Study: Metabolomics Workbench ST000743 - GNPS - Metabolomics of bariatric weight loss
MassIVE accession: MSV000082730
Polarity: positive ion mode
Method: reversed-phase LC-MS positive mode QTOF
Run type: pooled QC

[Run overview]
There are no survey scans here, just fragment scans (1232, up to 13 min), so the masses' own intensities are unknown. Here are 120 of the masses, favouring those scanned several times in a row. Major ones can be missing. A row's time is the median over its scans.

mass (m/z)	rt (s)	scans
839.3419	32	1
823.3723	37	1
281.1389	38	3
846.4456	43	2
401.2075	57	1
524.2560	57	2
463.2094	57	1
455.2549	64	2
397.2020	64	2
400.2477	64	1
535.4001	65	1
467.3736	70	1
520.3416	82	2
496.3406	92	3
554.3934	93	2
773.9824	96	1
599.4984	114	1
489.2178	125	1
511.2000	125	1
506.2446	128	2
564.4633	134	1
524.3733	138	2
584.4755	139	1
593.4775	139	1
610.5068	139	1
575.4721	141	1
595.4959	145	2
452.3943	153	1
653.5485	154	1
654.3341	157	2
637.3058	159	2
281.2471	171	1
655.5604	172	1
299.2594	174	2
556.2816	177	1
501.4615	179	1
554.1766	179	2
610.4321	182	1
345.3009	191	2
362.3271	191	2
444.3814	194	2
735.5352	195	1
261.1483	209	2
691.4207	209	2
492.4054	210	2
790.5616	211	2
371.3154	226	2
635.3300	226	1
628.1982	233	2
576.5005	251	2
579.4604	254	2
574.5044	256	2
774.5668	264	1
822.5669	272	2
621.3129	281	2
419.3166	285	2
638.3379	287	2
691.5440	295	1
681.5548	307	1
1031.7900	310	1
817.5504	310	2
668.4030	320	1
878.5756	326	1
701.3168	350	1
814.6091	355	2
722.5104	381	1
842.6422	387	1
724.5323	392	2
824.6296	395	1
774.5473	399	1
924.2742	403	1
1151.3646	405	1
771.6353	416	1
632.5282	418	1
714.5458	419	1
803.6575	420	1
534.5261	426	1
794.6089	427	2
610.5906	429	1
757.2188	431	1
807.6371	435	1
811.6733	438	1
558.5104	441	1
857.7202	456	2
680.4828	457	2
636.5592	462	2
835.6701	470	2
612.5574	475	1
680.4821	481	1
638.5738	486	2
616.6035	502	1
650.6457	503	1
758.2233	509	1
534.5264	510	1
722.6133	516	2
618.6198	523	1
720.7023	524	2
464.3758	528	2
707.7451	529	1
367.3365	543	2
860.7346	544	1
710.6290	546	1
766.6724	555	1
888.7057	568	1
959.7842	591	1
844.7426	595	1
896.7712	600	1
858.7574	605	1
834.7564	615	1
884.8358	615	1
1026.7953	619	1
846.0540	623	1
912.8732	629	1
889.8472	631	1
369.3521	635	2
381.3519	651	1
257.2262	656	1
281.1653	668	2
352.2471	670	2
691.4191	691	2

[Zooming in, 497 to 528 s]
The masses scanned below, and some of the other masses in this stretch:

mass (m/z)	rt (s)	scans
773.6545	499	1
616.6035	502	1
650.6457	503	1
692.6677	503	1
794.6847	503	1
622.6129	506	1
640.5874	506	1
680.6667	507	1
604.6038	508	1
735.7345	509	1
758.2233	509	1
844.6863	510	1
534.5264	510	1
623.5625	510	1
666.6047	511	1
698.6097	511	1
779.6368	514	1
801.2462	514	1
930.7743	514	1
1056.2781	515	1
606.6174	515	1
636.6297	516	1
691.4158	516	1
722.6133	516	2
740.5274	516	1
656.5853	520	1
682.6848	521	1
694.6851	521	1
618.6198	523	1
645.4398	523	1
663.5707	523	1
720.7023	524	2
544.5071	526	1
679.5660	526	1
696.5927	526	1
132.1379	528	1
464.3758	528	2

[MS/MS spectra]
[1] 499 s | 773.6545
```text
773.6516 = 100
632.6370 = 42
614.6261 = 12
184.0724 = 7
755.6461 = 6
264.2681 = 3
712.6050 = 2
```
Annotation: Ion formula C44H90N2O6P+; adduct and structure open. Confidence 1.00. Class: Organic phosphoric acids and derivatives.
Peak formulas, by exact mass:
m/z 773.6516 precursor
m/z 755.6461 C44H88N2O5P+ loss of H2O
m/z 632.6370 C42H82NO2+
m/z 614.6261 C42H80NO+
m/z 264.2681 C18H34N+
m/z 184.0724 C5H15NO4P+

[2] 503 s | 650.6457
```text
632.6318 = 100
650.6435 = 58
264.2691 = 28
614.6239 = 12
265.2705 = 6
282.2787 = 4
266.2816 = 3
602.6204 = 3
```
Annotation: Likely formula C42H83NO3 ([M+H]+, ion C42H84NO3+). Confidence 0.98. Class: Sphingolipids.
Peak formulas, by exact mass:
m/z 650.6435 precursor
m/z 632.6318 C42H82NO2+ loss of H2O
m/z 614.6239 C42H80NO+ loss of 2 H2O
m/z 264.2691 C18H34N+

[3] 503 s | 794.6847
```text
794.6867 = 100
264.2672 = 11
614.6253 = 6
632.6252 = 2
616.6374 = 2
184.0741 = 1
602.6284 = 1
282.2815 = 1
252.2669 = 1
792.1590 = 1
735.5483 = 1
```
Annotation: Likely formula C48H93NO8 ([M+H-H2O]+, ion C48H92NO7+). Confidence 0.98.
Peak formulas, by exact mass:
m/z 794.6867 precursor
m/z 632.6252 C46H80+•
m/z 616.6374 C42H82NO+
m/z 614.6253 C42H80NO+
m/z 264.2672 C18H34N+

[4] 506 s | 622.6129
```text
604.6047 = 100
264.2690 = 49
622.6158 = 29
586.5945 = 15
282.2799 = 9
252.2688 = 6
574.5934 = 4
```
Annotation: ceramide; Cer 18:1;O2/22:0; C40H79NO3; [M+H]+.
Peak formulas, by exact mass:
m/z 622.6158 precursor
m/z 604.6047 C40H78NO2+ loss of H2O
m/z 586.5945 C40H76NO+ loss of 2 H2O
m/z 282.2799 C18H36NO+
m/z 264.2690 C18H34N+
m/z 252.2688 C17H34N+

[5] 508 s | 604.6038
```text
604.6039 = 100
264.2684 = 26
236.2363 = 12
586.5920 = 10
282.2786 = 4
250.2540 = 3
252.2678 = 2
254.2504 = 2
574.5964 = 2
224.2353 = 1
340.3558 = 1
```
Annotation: Appears at about the same time as scan 4, and the two masses fit one molecule, C40H79NO3, as [M+H]+ there and [M+H-H2O]+ here. That would make the ion C40H78NO2+.
Peak formulas, by exact mass:
m/z 604.6039 precursor
m/z 586.5920 C40H76NO+ loss of H2O
m/z 282.2786 C18H36NO+
m/z 264.2684 C18H34N+
m/z 252.2678 C17H34N+
m/z 250.2540 C17H32N+
m/z 236.2363 C16H30N+

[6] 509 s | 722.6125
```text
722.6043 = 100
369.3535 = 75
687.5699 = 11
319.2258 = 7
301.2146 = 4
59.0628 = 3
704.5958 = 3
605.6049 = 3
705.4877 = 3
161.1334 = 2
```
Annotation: Lipid CE 20:4;O2 (C47H76O4, [M+NH4]+); chains and positions are not fixed. Confidence 0.92.
Peak formulas, by exact mass:
m/z 722.6043 precursor
m/z 687.5699 C47H75O3+ loss of H2O + NH3
m/z 369.3535 C27H45+
m/z 319.2258 C20H31O3+
m/z 301.2146 C20H29O2+

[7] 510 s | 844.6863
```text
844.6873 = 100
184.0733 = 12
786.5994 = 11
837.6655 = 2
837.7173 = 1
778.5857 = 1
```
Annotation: Level 3: PC 40:1 | C48H94NO8P | [M+H]+.
Peak formulas, by exact mass:
m/z 844.6873 precursor
m/z 786.5994 C44H85NO8P+ loss of C4H10
m/z 184.0733 C5H15NO4P+

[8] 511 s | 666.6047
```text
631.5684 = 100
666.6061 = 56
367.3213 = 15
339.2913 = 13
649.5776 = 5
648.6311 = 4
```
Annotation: Likely formula C41H76O5 ([M+NH4]+, ion C41H80NO5+). Confidence 0.99. Class: Glycerolipids.
Peak formulas, by exact mass:
m/z 666.6061 precursor
m/z 649.5776 C41H77O5+ loss of NH3
m/z 631.5684 C41H75O4+ loss of H2O + NH3
m/z 367.3213 C23H43O3+
m/z 339.2913 C21H39O3+

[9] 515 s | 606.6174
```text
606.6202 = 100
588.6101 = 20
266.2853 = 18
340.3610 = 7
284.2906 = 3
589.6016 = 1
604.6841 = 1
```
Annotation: Ion formula C40H80NO2+; adduct and structure open. Confidence 1.00. Class: Sphingolipids.
Peak formulas, by exact mass:
m/z 606.6202 precursor
m/z 588.6101 C40H78NO+ loss of H2O
m/z 266.2853 C18H36N+
Possible structures for C40H79NO2 [M+H]+ (probability):
N-[(E,2S,3R)-3-hydroxyoctadec-4-en-2-yl]docosanamide, CCCCCCCCCCCCCC=CC(O)C(C)NC(=O)CCCCCCCCCCCCCCCCCCCCC, p=0.43
CCCCCCCCCCCCCC=CC(O)CCNC(=O)CCCCCCCCCCCCCCCCCCCCC (in silico), p=0.03
CCCCCCCCCCCCCC=CCC(CO)NC(=O)CCCCCCCCCCCCCCCCCCCCC (in silico), p=0.03
not listed, p=0.51

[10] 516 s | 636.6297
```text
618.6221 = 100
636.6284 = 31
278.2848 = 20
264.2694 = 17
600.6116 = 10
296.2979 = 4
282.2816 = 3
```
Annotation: Likely formula C41H81NO3 ([M+H]+, ion C41H82NO3+). Confidence 0.99. Class: Sphingolipids.
Peak formulas, by exact mass:
m/z 636.6284 precursor
m/z 618.6221 C41H80NO2+ loss of H2O
m/z 600.6116 C41H78NO+ loss of 2 H2O
m/z 278.2848 C19H36N+
m/z 264.2694 C18H34N+

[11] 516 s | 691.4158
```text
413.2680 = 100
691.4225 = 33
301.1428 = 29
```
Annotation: Ion formula probably C40H60NaO8+. This scan alone may not settle the call. Confidence 0.73.

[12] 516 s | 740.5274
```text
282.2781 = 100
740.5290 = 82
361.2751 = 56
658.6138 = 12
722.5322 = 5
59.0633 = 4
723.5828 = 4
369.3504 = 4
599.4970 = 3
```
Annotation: Formula candidates: C41H75NO8P+, score 0.24. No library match.

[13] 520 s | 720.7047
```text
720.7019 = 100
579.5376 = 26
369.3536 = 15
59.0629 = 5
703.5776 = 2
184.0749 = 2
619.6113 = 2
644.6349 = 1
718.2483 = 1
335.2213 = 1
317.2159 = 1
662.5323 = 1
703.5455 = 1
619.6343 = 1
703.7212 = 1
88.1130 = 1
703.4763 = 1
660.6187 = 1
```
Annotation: Formula candidates: C50H90NO+, score 0.61. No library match.

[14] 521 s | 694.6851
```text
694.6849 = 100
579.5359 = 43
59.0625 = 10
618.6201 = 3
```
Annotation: Reads as inorganic or metal-containing ion. Confidence 0.80.

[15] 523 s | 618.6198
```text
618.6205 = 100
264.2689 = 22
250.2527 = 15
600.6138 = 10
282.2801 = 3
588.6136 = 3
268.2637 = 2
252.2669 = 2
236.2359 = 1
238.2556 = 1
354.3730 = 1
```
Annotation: [M+H-H2O]+ of Cer 41:1;O2, C41H81NO3 (rule-based lipid annotation).
Peak formulas, by exact mass:
m/z 618.6205 precursor
m/z 282.2801 C18H36NO+
m/z 268.2637 C17H34NO+
m/z 264.2689 C18H34N+
m/z 250.2527 C17H32N+
m/z 236.2359 C16H30N+

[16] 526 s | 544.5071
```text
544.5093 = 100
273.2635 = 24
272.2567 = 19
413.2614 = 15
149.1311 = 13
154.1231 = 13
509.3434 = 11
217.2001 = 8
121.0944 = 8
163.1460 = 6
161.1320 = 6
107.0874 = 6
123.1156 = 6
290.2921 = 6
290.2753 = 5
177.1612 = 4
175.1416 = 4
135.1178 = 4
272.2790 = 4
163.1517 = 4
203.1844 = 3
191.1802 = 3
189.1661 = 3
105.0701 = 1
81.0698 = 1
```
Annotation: Ion formula probably C36H66NO2+. This scan alone may not settle the call.

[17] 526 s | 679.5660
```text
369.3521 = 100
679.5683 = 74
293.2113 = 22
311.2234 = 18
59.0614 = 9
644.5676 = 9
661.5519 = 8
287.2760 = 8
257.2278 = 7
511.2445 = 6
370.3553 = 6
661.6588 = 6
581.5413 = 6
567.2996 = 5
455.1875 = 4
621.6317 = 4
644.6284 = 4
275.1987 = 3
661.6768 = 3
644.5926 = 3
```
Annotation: Ion formula probably C45H75O4+. This ion alone may not settle the call. Confidence 0.76.
Peak formulas, by exact mass:
m/z 679.5683 precursor
m/z 661.5519 C45H73O3+ loss of H2O
m/z 369.3521 C27H45+
m/z 311.2234 C18H31O4+
m/z 293.2113 C18H29O3+
m/z 257.2278 C19H29+

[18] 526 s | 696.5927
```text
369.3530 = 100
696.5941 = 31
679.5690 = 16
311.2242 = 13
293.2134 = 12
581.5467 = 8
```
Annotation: Likely formula C45H74O4 ([M+NH4]+, ion C45H78NO4+). Confidence 0.99. Class: Steroids and steroid derivatives.
Peak formulas, by exact mass:
m/z 696.5941 precursor
m/z 679.5690 C45H75O4+ loss of NH3
m/z 369.3530 C27H45+
m/z 311.2242 C21H29NO+•
m/z 293.2134 C21H27N+•

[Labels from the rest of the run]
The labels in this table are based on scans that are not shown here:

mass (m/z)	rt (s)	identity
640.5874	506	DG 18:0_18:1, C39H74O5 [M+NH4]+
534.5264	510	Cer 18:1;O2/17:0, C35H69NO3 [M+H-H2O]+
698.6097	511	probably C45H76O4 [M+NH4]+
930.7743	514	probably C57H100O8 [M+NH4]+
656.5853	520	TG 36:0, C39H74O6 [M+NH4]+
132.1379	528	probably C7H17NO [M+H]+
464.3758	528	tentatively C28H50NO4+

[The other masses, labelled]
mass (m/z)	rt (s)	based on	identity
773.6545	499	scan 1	C44H90N2O6P+
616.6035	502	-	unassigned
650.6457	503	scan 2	probably C42H83NO3 [M+H]+
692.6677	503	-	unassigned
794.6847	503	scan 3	probably C48H93NO8 [M+H-H2O]+
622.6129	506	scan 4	Cer 18:1;O2/22:0, C40H79NO3 [M+H]+
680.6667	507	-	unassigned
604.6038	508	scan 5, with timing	probably [M+H-H2O]+ of the molecule that gives 622.6129 (Cer 18:1;O2/22:0)
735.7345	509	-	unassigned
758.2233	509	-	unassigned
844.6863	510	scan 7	PC 40:1, C48H94NO8P [M+H]+
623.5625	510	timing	probably [M+H]+ of the molecule that gives 640.5874 (DG 18:0_18:1)
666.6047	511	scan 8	probably C41H76O5 [M+NH4]+
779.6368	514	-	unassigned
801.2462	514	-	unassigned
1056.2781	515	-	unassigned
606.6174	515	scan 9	C40H80NO2+
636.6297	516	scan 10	probably C41H81NO3 [M+H]+
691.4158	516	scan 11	tentatively C40H60NaO8+
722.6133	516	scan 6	CE 20:4;O2, C47H76O4 [M+NH4]+
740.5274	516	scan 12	unassigned
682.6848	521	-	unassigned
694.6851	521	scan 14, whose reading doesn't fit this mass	unassigned
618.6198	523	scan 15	Cer 41:1;O2, C41H81NO3 [M+H-H2O]+
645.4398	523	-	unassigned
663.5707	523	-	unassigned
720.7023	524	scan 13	unassigned
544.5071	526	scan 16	tentatively C36H66NO2+
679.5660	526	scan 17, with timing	probably [M+H]+ of the molecule that gives 696.5927 (C45H74O4)
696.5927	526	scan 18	probably C45H74O4 [M+NH4]+

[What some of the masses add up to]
- At 506 s, 2 masses probably come from one molecule, Cer 18:1;O2/22:0 (C40H79NO3): 622.6129 [M+H]+ and 604.6038 [M+H-H2O]+.
- At 506 s, 2 masses probably come from one molecule, DG 18:0_18:1 (C39H74O5): 640.5874 [M+NH4]+ and 623.5625 [M+H]+.
- At 526 s, 2 masses probably come from one molecule, C45H74O4: 696.5927 [M+NH4]+ and 679.5660 [M+H]+.